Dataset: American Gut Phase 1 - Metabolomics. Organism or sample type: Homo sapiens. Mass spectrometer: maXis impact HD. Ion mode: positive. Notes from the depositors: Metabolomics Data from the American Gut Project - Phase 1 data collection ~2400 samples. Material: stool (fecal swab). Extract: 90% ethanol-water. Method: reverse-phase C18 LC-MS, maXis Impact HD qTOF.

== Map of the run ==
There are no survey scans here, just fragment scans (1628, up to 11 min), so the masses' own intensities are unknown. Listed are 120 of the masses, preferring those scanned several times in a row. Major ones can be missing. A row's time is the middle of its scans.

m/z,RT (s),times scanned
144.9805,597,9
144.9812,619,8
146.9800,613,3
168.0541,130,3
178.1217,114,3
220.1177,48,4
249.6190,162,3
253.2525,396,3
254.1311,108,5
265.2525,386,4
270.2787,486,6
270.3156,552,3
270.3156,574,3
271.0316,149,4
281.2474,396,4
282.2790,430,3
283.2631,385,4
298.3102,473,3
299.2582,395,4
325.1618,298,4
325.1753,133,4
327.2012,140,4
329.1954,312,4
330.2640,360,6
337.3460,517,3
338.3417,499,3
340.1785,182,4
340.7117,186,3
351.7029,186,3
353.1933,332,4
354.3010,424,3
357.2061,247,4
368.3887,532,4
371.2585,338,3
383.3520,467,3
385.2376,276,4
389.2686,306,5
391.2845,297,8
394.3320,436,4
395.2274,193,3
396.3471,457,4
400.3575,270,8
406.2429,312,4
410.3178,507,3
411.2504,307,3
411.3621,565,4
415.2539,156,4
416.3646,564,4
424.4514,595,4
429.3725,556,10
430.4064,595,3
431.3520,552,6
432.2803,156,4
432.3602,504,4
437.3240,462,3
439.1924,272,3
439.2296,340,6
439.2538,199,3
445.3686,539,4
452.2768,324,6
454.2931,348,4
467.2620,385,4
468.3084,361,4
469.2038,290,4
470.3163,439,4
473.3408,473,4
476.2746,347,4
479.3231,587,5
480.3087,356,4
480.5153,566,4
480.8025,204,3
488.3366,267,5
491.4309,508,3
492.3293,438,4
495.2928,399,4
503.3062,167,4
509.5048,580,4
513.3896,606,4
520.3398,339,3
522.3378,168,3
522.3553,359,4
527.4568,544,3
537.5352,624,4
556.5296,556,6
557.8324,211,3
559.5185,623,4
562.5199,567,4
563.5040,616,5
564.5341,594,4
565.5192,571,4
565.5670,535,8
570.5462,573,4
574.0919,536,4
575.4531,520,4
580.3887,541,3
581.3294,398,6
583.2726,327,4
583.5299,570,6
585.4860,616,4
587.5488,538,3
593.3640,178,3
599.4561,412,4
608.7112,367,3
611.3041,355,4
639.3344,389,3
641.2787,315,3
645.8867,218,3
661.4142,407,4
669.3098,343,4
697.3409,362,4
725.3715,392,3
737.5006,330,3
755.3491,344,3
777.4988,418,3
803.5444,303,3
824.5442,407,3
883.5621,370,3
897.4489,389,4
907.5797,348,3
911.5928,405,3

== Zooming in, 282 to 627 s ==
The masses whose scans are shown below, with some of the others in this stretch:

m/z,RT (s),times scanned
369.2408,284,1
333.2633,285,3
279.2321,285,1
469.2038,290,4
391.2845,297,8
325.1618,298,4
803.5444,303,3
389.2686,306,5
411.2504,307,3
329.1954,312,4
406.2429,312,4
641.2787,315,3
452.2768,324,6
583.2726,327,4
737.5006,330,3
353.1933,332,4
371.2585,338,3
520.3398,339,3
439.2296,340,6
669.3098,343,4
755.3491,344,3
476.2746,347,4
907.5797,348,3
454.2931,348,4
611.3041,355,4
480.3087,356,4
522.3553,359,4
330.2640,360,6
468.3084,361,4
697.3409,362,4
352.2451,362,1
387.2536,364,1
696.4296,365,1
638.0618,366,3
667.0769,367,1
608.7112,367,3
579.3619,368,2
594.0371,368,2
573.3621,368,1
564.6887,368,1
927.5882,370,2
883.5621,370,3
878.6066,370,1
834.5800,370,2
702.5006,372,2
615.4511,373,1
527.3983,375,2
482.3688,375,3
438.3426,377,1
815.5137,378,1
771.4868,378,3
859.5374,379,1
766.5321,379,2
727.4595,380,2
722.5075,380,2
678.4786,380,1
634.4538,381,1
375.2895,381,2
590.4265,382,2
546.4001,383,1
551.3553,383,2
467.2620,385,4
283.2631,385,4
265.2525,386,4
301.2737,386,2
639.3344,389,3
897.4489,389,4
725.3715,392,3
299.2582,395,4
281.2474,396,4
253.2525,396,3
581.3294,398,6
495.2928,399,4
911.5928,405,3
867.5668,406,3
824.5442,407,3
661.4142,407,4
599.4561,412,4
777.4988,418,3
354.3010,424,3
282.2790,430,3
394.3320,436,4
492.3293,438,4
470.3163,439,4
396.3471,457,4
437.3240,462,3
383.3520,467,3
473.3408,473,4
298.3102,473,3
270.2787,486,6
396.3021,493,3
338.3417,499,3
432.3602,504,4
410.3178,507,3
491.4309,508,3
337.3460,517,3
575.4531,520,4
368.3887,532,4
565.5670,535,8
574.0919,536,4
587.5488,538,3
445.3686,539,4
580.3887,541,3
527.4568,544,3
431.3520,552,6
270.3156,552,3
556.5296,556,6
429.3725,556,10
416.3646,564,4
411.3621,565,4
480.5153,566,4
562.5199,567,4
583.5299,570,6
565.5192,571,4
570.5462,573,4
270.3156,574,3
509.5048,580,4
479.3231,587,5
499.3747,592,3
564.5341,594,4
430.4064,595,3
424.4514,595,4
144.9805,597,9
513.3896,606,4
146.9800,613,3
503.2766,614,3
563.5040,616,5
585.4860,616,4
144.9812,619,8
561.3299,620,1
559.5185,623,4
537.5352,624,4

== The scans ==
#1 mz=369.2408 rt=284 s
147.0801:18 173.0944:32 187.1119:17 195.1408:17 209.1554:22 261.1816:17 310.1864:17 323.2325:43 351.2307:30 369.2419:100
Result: Best ion formula, uncertain: C24H33O3+. A better scan would help confirm this.

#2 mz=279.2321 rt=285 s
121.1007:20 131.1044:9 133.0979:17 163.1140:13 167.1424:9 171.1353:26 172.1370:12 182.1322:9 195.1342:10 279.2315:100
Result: Assigned product ions: 167.1424 C11H19O+, 121.1007 C9H13+. Best ion formula, uncertain: C18H31O2+.

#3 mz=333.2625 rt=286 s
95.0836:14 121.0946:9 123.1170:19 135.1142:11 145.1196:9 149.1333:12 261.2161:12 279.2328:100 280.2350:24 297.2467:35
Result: Best ion formula, uncertain: C18H37O5+. A better scan would help confirm this.

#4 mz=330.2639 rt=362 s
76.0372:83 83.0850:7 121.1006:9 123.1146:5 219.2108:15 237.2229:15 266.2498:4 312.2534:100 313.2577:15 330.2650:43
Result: Losses: H2O (water) to 312.2534. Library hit: 3-hydroxyhexadecanoyl glycine; C18H35NO4; [M+H]+; CCCCCCCCCCCCCC(O)CC(=O)NCC(=O)O. The spectrum does not place double bonds or branches. Class: Organic acids and derivatives > Carboxylic acids and derivatives.

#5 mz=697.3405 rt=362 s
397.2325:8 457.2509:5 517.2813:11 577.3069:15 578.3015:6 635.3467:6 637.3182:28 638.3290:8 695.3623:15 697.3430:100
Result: Best ion formula, uncertain: C33H54NaO14+. A better scan would help confirm this.

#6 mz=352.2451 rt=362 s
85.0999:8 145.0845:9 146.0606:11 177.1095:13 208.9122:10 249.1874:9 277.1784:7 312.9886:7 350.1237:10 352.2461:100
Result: Elutes with scan 4, and together they fit one molecule, C18H35NO4, as [M+H]+ there and [M+Na]+ here. That would make the ion C18H35NNaO4+.

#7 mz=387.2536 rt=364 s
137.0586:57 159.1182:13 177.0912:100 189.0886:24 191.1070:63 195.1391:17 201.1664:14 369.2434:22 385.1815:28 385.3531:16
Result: Assigned product ions: 191.1070 C12H15O2+, 177.0912 C11H13O2+, 137.0586 C8H9O2+. Best ion formula, uncertain: C24H35O4+. (p = 0.56)

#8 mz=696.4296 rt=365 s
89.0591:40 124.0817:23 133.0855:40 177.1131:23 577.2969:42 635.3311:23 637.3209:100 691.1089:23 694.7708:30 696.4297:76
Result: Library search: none. Formula: undetermined. Fragments with one fitting formula: 133.0855 C6H13O3+, 89.0591 C4H9O2+. Often a marker: 133.0855 (polyethylene glycol unit), 89.0591 (polyethylene glycol unit); isomers are possible.

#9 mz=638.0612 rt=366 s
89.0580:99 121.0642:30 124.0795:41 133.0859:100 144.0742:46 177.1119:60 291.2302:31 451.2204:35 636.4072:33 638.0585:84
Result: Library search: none. Formula: undetermined. Fragments with one fitting formula: 133.0859 C6H13O3+, 121.0642 C8H9O+. Often a marker: 133.0859 (polyethylene glycol unit); isomers are possible.

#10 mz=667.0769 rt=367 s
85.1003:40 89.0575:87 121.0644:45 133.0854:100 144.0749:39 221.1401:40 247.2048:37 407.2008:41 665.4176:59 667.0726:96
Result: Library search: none. Formula: undetermined. Fragments with one fitting formula: 133.0854 C6H13O3+, 121.0644 C8H9O+. Often a marker: 133.0854 (polyethylene glycol unit); isomers are possible.

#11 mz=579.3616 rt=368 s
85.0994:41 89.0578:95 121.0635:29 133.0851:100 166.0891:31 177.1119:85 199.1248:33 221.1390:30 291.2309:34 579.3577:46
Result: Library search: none. Formula: undetermined.

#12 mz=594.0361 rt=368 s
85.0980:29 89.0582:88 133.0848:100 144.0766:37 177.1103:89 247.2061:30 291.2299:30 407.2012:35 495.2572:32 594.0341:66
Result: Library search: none. Formula: undetermined. Fragments with one fitting formula: 144.0766 C5H10N3O2+.

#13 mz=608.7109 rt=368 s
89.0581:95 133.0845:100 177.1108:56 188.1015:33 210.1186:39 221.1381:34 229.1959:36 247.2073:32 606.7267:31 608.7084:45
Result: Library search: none. Formula: undetermined.

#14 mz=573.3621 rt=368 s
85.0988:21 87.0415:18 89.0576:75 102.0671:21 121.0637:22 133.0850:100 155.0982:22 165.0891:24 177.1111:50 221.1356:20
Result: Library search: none. Formula: undetermined.

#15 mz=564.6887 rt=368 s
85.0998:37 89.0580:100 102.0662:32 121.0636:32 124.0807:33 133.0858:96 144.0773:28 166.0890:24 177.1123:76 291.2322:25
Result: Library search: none. Formula: undetermined. Fragments with one fitting formula: 133.0858 C6H13O3+, 102.0662 C3H8N3O+. Often a marker: 133.0858 (polyethylene glycol unit); isomers are possible.

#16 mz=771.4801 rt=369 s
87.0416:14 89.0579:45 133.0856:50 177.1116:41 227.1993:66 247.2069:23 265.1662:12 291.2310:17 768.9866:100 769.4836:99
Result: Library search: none. Formula: undetermined. Fragments with one fitting formula: 133.0856 C6H13O3+. Often a marker: 133.0856 (polyethylene glycol unit); isomers are possible.

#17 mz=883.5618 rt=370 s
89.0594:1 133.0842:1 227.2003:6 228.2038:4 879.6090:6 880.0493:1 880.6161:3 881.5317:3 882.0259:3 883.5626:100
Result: Peaks explained: 227.2003 C14H27O2+, 89.0594 C4H9O2+. Tentatively CCCCCCCCCCCC(=O)OCCOCCOCCOCCOCCOCCOCCOCCOCCOCCOCCOCCOCCOCCOCCO or a related isomer (C42H84O17, [M+Na]+).

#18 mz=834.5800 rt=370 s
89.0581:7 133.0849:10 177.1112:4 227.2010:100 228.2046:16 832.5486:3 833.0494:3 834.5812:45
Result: Fragment formulas: 227.2010 C14H27O2+, 133.0849 C6H13O3+. Likely CCCCCCCCCCCC(=O)OCCOCCOCCOCCOCCOCCOCCOCCOCCOCCOCCOCCOCCOCCO or a close isomer (C40H80O16, [M+NH4]+). (p = 0.76) Class: Fatty Acyls.

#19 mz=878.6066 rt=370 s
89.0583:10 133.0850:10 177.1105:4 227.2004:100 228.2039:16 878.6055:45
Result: Comes out with scan 17, and together they fit one molecule, C42H84O17, as [M+Na]+ there and [M+NH4]+ here. Peaks explained: 227.2004 C14H27O2+, 133.0850 C6H13O3+. Likely CCCCCCCCCCCC(=O)OCCOCCOCCOCCOCCOCCOCCOCCOCCOCCOCCOCCOCCOCCOCCO or a close isomer (C42H84O17, [M+NH4]+). (p = 0.76) Class: Fatty Acyls.

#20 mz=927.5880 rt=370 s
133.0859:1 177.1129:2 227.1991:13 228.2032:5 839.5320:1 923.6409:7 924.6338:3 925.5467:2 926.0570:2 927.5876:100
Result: Best ion formula, uncertain: C44H88NaO18+. A better scan would help confirm this.

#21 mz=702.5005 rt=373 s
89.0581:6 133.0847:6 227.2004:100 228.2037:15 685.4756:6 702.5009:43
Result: C34H72NO13+; most likely C34H68O13 as [M+NH4]+. No structure assigned. A better scan would help confirm this. (p = 0.86).
Ranked candidates for C34H68O13 [M+NH4]+:
0.36 CCCCCCCCCCCC(=O)OCCOCCOCCOCCOCCOCCOCCOCCOCCOCCOCCO
0.64 something else

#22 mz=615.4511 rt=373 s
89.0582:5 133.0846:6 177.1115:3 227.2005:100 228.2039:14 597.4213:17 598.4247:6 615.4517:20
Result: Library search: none. Ranked ion formulas (unconfirmed): C32H63N4O5S+ 0.08.

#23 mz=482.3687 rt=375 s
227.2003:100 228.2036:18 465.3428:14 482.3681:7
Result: Likely CCCCCCCCCCCC(=O)OCCOCCOCCOCCOCCOCCO or a close isomer (C24H48O8, [M+NH4]+). (p = 0.77) Class: Fatty Acyls.

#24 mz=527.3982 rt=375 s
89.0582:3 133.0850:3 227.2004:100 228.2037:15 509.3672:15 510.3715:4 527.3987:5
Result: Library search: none. Ranked ion formulas (unconfirmed): C28H55N4O3S+ 0.16.

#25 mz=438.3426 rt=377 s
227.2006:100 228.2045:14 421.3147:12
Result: Assigned product ions: 421.3147 C22H45O7+, 227.2006 C14H27O2+. Likely CCCCCCCCCCCC(=O)OCCOCCOCCOCCOCCO or a close isomer (C22H44O7, [M+NH4]+). (p = 0.75) Class: Fatty Acyls.

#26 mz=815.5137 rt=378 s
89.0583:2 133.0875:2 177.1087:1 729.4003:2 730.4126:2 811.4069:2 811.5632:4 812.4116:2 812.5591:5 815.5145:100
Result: Best ion formula, uncertain: C41H76NaO14+. Another ion of the same compound would help confirm this.

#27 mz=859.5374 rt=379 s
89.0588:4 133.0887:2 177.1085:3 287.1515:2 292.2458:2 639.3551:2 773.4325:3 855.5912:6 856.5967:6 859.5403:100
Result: Best ion formula, uncertain: C43H80NaO15+. A better scan would help confirm this.

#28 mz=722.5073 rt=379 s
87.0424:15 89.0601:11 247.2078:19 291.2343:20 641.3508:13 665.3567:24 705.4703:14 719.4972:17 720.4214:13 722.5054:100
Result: Best ion formula, uncertain: C37H72NO12+. A better scan would help confirm this.

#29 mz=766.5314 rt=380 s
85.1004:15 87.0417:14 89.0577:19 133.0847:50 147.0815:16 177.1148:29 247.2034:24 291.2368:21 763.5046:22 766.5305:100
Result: Assigned product ions: 133.0847 C6H13O3+, 85.1004 C6H13+. Best ion formula, uncertain: C39H76NO13+.

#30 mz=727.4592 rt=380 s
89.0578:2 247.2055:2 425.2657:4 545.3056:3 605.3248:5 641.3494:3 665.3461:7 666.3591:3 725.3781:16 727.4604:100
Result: Best ion formula, uncertain: C37H68NaO12+. Another ion of the same compound would help confirm this.

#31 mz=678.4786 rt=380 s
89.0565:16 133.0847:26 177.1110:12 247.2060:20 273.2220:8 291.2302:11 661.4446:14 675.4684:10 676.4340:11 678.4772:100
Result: C35H68NO11+; most likely C35H64O11 as [M+NH4]+. No structure assigned.

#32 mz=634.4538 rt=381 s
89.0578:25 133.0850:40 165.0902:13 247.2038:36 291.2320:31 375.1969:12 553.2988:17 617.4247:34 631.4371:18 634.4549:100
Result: Ion formula C33H64NO10+; adduct and structure open. A better scan would help confirm this.

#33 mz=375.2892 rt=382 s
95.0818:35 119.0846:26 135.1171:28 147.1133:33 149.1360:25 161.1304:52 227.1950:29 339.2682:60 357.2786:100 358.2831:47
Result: Ion formula C24H39O3+; adduct and structure open.

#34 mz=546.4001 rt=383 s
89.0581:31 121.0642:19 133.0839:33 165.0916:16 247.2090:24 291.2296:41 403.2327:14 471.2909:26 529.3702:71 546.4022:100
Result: Ion formula C29H56NO8+; adduct and structure open. A better scan would help confirm this.

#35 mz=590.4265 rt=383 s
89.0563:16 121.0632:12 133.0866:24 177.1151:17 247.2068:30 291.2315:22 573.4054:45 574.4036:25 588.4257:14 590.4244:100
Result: Best ion formula, uncertain: C31H60NO9+.

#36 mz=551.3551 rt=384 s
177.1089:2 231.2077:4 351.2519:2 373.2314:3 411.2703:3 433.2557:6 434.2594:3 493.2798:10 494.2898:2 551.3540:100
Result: Best ion formula, uncertain: C29H52NaO8+. Another ion of the same compound would help confirm this.

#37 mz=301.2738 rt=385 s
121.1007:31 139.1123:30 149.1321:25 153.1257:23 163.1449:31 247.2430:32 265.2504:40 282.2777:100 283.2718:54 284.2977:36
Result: Ion formula C18H37O3+; adduct and structure open. Much of the strong signal is not assigned to this ion.

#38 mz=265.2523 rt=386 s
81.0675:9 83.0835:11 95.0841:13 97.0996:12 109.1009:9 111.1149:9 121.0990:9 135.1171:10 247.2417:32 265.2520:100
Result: Ion formula C18H33O+; adduct and structure open. A better scan would help confirm this.

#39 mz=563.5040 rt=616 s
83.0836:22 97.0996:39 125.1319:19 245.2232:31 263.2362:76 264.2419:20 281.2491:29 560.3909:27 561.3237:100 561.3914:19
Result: Fragments: 263.2362 C18H31O+, 125.1319 C9H17+. Ion formula C36H67O4+; adduct and structure open. Much of the strong signal is not assigned to this ion.

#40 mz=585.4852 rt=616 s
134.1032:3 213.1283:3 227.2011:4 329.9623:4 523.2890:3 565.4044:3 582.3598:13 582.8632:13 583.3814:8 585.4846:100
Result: Best ion formula, uncertain: C38H65O4+. A better scan would help confirm this.

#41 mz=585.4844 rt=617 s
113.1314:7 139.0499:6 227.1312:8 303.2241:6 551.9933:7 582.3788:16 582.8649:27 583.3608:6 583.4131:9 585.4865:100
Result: Ion formula C36H66NaO4+; adduct and structure open. Another ion of the same compound would help confirm this.

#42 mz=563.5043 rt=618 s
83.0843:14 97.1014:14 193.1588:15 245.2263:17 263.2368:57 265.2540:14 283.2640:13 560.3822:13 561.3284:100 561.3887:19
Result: Fragment formulas: 263.2368 C18H31O+, 245.2263 C18H29+, 193.1588 C13H21O+, 97.1014 C7H13+. Best ion formula, uncertain: C36H67O4+.

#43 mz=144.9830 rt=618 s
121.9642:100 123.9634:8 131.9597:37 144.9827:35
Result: Likely inorganic or metal-containing ion. (p = 0.80)

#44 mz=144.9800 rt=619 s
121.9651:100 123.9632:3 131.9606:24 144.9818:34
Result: Likely inorganic or metal-containing ion. (p = 0.80)

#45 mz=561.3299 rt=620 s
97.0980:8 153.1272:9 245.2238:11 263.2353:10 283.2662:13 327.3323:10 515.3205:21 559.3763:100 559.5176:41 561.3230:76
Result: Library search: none. Formula: undetermined. Fragments with one fitting formula: 153.1272 C10H17O+.

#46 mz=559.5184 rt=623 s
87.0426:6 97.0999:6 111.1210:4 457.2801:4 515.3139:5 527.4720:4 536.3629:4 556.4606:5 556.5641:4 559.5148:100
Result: Best ion formula, uncertain: C34H68N2NaO2+. Another ion of the same compound would help confirm this.

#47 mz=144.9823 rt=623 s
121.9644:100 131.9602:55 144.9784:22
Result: Likely inorganic or metal-containing ion. A better scan would help confirm this. (p = 0.73)

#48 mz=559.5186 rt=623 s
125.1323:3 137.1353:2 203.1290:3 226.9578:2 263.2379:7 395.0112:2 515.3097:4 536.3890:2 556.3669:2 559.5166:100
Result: Best ion formula, uncertain: C34H68N2NaO2+. Another ion of the same compound would help confirm this.

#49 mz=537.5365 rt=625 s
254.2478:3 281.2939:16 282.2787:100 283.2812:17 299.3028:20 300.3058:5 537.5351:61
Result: Tentatively N-[2-(hexadecanoylamino)ethyl]hexadecanamide, CCCCCCCCCCCCCCCC(=O)NCCNC(=O)CCCCCCCCCCCCCCC or a related isomer (C34H68N2O2, [M+H]+). (p = 0.63) Class: Fatty Acyls. A better scan would help confirm this.

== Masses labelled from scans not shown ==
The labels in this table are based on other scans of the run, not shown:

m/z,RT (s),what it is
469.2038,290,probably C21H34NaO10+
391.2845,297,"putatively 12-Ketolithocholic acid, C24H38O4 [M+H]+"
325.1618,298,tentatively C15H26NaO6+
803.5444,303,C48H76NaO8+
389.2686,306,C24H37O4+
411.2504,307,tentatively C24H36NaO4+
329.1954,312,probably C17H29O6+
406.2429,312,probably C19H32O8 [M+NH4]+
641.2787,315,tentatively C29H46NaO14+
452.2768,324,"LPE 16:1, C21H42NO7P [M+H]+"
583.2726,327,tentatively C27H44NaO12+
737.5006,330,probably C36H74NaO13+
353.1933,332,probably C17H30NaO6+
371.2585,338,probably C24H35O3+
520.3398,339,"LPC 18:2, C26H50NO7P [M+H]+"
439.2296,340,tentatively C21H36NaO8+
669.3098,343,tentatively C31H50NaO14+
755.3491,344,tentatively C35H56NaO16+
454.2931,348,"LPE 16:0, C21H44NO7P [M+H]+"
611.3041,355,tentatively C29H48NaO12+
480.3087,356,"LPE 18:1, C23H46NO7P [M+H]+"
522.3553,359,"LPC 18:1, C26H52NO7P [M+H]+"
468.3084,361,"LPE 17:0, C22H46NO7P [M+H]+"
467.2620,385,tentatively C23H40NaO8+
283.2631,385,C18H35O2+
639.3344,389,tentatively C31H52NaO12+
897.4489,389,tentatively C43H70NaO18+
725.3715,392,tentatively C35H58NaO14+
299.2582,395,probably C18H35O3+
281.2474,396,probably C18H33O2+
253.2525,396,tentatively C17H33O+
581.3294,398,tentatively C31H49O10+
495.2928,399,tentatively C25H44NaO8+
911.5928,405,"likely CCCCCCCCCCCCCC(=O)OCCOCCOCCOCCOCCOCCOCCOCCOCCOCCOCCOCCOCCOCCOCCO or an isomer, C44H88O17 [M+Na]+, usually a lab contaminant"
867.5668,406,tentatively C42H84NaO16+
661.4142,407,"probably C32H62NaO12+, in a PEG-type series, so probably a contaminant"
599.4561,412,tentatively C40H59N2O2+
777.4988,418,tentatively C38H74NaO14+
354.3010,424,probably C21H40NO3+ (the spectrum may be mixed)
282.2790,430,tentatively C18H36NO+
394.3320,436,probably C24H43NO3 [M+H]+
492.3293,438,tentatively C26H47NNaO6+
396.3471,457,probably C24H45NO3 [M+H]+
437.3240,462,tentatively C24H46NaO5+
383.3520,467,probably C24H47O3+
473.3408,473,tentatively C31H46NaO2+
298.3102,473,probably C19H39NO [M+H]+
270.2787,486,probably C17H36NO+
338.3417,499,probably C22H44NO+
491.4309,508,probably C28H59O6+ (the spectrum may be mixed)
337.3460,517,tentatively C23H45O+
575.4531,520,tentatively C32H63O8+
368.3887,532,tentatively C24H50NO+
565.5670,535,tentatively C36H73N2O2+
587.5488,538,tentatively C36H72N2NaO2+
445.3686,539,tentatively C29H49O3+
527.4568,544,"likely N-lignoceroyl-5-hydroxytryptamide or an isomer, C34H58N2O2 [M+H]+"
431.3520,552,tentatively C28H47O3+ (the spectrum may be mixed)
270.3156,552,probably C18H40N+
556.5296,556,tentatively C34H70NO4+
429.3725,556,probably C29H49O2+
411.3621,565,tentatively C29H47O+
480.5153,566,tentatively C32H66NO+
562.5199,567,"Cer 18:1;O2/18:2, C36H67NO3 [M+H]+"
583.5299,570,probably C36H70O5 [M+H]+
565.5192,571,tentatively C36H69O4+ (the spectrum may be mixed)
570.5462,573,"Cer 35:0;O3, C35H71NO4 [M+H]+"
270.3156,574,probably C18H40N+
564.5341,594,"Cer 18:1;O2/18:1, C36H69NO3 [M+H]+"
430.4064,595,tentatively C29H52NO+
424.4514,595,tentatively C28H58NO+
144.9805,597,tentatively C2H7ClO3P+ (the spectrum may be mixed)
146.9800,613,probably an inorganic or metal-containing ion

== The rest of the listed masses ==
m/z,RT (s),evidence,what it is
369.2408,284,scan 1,tentatively C24H33O3+
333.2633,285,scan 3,tentatively C18H37O5+
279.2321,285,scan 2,tentatively C18H31O2+
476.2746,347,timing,probably [M+Na]+ of the molecule that gives 454.2931 (LPE 16:0)
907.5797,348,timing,probably [2M+H]+ of the molecule that gives 454.2931 (LPE 16:0)
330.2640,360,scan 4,"putatively 3-hydroxyhexadecanoyl glycine or an isomer, C18H35NO4 [M+H]+"
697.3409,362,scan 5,tentatively C33H54NaO14+
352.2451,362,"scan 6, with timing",probably [M+Na]+ of the molecule that gives 330.2640 (putatively 3-hydroxyhexadecanoyl glycine or an isomer)
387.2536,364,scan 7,tentatively C24H35O4+
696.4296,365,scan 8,unknown
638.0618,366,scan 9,unknown
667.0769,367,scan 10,unknown
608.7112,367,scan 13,unknown
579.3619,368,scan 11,unknown
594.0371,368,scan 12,unknown
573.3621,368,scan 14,unknown
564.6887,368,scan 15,unknown
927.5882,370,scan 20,tentatively C44H88NaO18+
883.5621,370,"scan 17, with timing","probably [M+Na]+ of the molecule that gives 878.6066 (C42H84O17), usually a lab contaminant"
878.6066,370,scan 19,"likely CCCCCCCCCCCC(=O)OCCOCCOCCOCCOCCOCCOCCOCCOCCOCCOCCOCCOCCOCCOCCO or an isomer, C42H84O17 [M+NH4]+, usually a lab contaminant"
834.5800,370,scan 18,"likely CCCCCCCCCCCC(=O)OCCOCCOCCOCCOCCOCCOCCOCCOCCOCCOCCOCCOCCOCCO or an isomer, C40H80O16 [M+NH4]+, usually a lab contaminant"
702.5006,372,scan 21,probably C34H68O13 [M+NH4]+
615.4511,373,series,"likely an ethoxylated polymer, one of a series with steps of C2H4O"
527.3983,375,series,"likely an ethoxylated polymer, one of a series with steps of C2H4O"
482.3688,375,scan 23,"likely CCCCCCCCCCCC(=O)OCCOCCOCCOCCOCCOCCO or an isomer, C24H48O8 [M+NH4]+, usually a lab contaminant"
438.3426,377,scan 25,"likely CCCCCCCCCCCC(=O)OCCOCCOCCOCCOCCO or an isomer, C22H44O7 [M+NH4]+, usually a lab contaminant"
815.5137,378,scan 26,tentatively C41H76NaO14+
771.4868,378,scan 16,unknown
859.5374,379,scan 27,tentatively C43H80NaO15+
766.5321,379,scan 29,"tentatively C39H76NO13+, in a PEG-type series, so probably a contaminant"
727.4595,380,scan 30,tentatively C37H68NaO12+
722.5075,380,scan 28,"tentatively C37H72NO12+, in a PEG-type series, so probably a contaminant"
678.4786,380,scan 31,"probably C35H64O11 [M+NH4]+, in a PEG-type series, so probably a contaminant"
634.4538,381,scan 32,"probably C33H64NO10+, in a PEG-type series, so probably a contaminant"
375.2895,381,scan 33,probably C24H39O3+
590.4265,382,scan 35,"tentatively C31H60NO9+, in a PEG-type series, so probably a contaminant"
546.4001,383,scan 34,"probably C29H56NO8+, in a PEG-type series, so probably a contaminant"
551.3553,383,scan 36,tentatively C29H52NaO8+
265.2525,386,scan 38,probably C18H33O+
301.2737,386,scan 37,probably C18H37O3+ (the spectrum may be mixed)
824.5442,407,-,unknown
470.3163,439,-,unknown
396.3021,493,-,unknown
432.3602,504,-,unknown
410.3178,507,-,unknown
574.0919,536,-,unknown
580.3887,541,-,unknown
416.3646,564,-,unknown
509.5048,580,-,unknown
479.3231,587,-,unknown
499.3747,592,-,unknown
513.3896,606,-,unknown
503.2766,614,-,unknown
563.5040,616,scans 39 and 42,probably C36H67O4+ (the spectrum may be mixed)
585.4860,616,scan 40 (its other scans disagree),tentatively C38H65O4+
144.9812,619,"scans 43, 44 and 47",probably an inorganic or metal-containing ion
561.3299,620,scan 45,unknown
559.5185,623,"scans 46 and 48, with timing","probably [M+Na]+ of the molecule that gives 537.5352 (tentatively N-[2-(hexadecanoylamino)ethyl]hexadecanamide or an isomer), usually a lab contaminant"
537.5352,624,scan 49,"tentatively N-[2-(hexadecanoylamino)ethyl]hexadecanamide or an isomer, C34H68N2O2 [M+H]+, usually a lab contaminant"

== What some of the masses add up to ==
- At 348 s, 3 masses probably come from one molecule, LPE 16:0 (C21H44NO7P): 454.2931 [M+H]+, 476.2746 [M+Na]+ and 907.5797 [2M+H]+.
- At 360 s, 2 masses probably come from one molecule, putatively 3-hydroxyhexadecanoyl glycine or an isomer (C18H35NO4): 330.2640 [M+H]+ and 352.2451 [M+Na]+.
- At 370 s, 2 masses probably come from one molecule, likely CCCCCCCCCCCC(=O)OCCOCCOCCOCCOCCOCCOCCOCCOCCOCCOCCOCCOCCOCCOCCO or an isomer (C42H84O17), usually a lab contaminant: 878.6066 [M+NH4]+ and 883.5621 [M+Na]+.
- At 624 s, 2 masses probably come from one molecule, tentatively N-[2-(hexadecanoylamino)ethyl]hexadecanamide or an isomer (C34H68N2O2), usually a lab contaminant: 537.5352 [M+H]+ and 559.5185 [M+Na]+.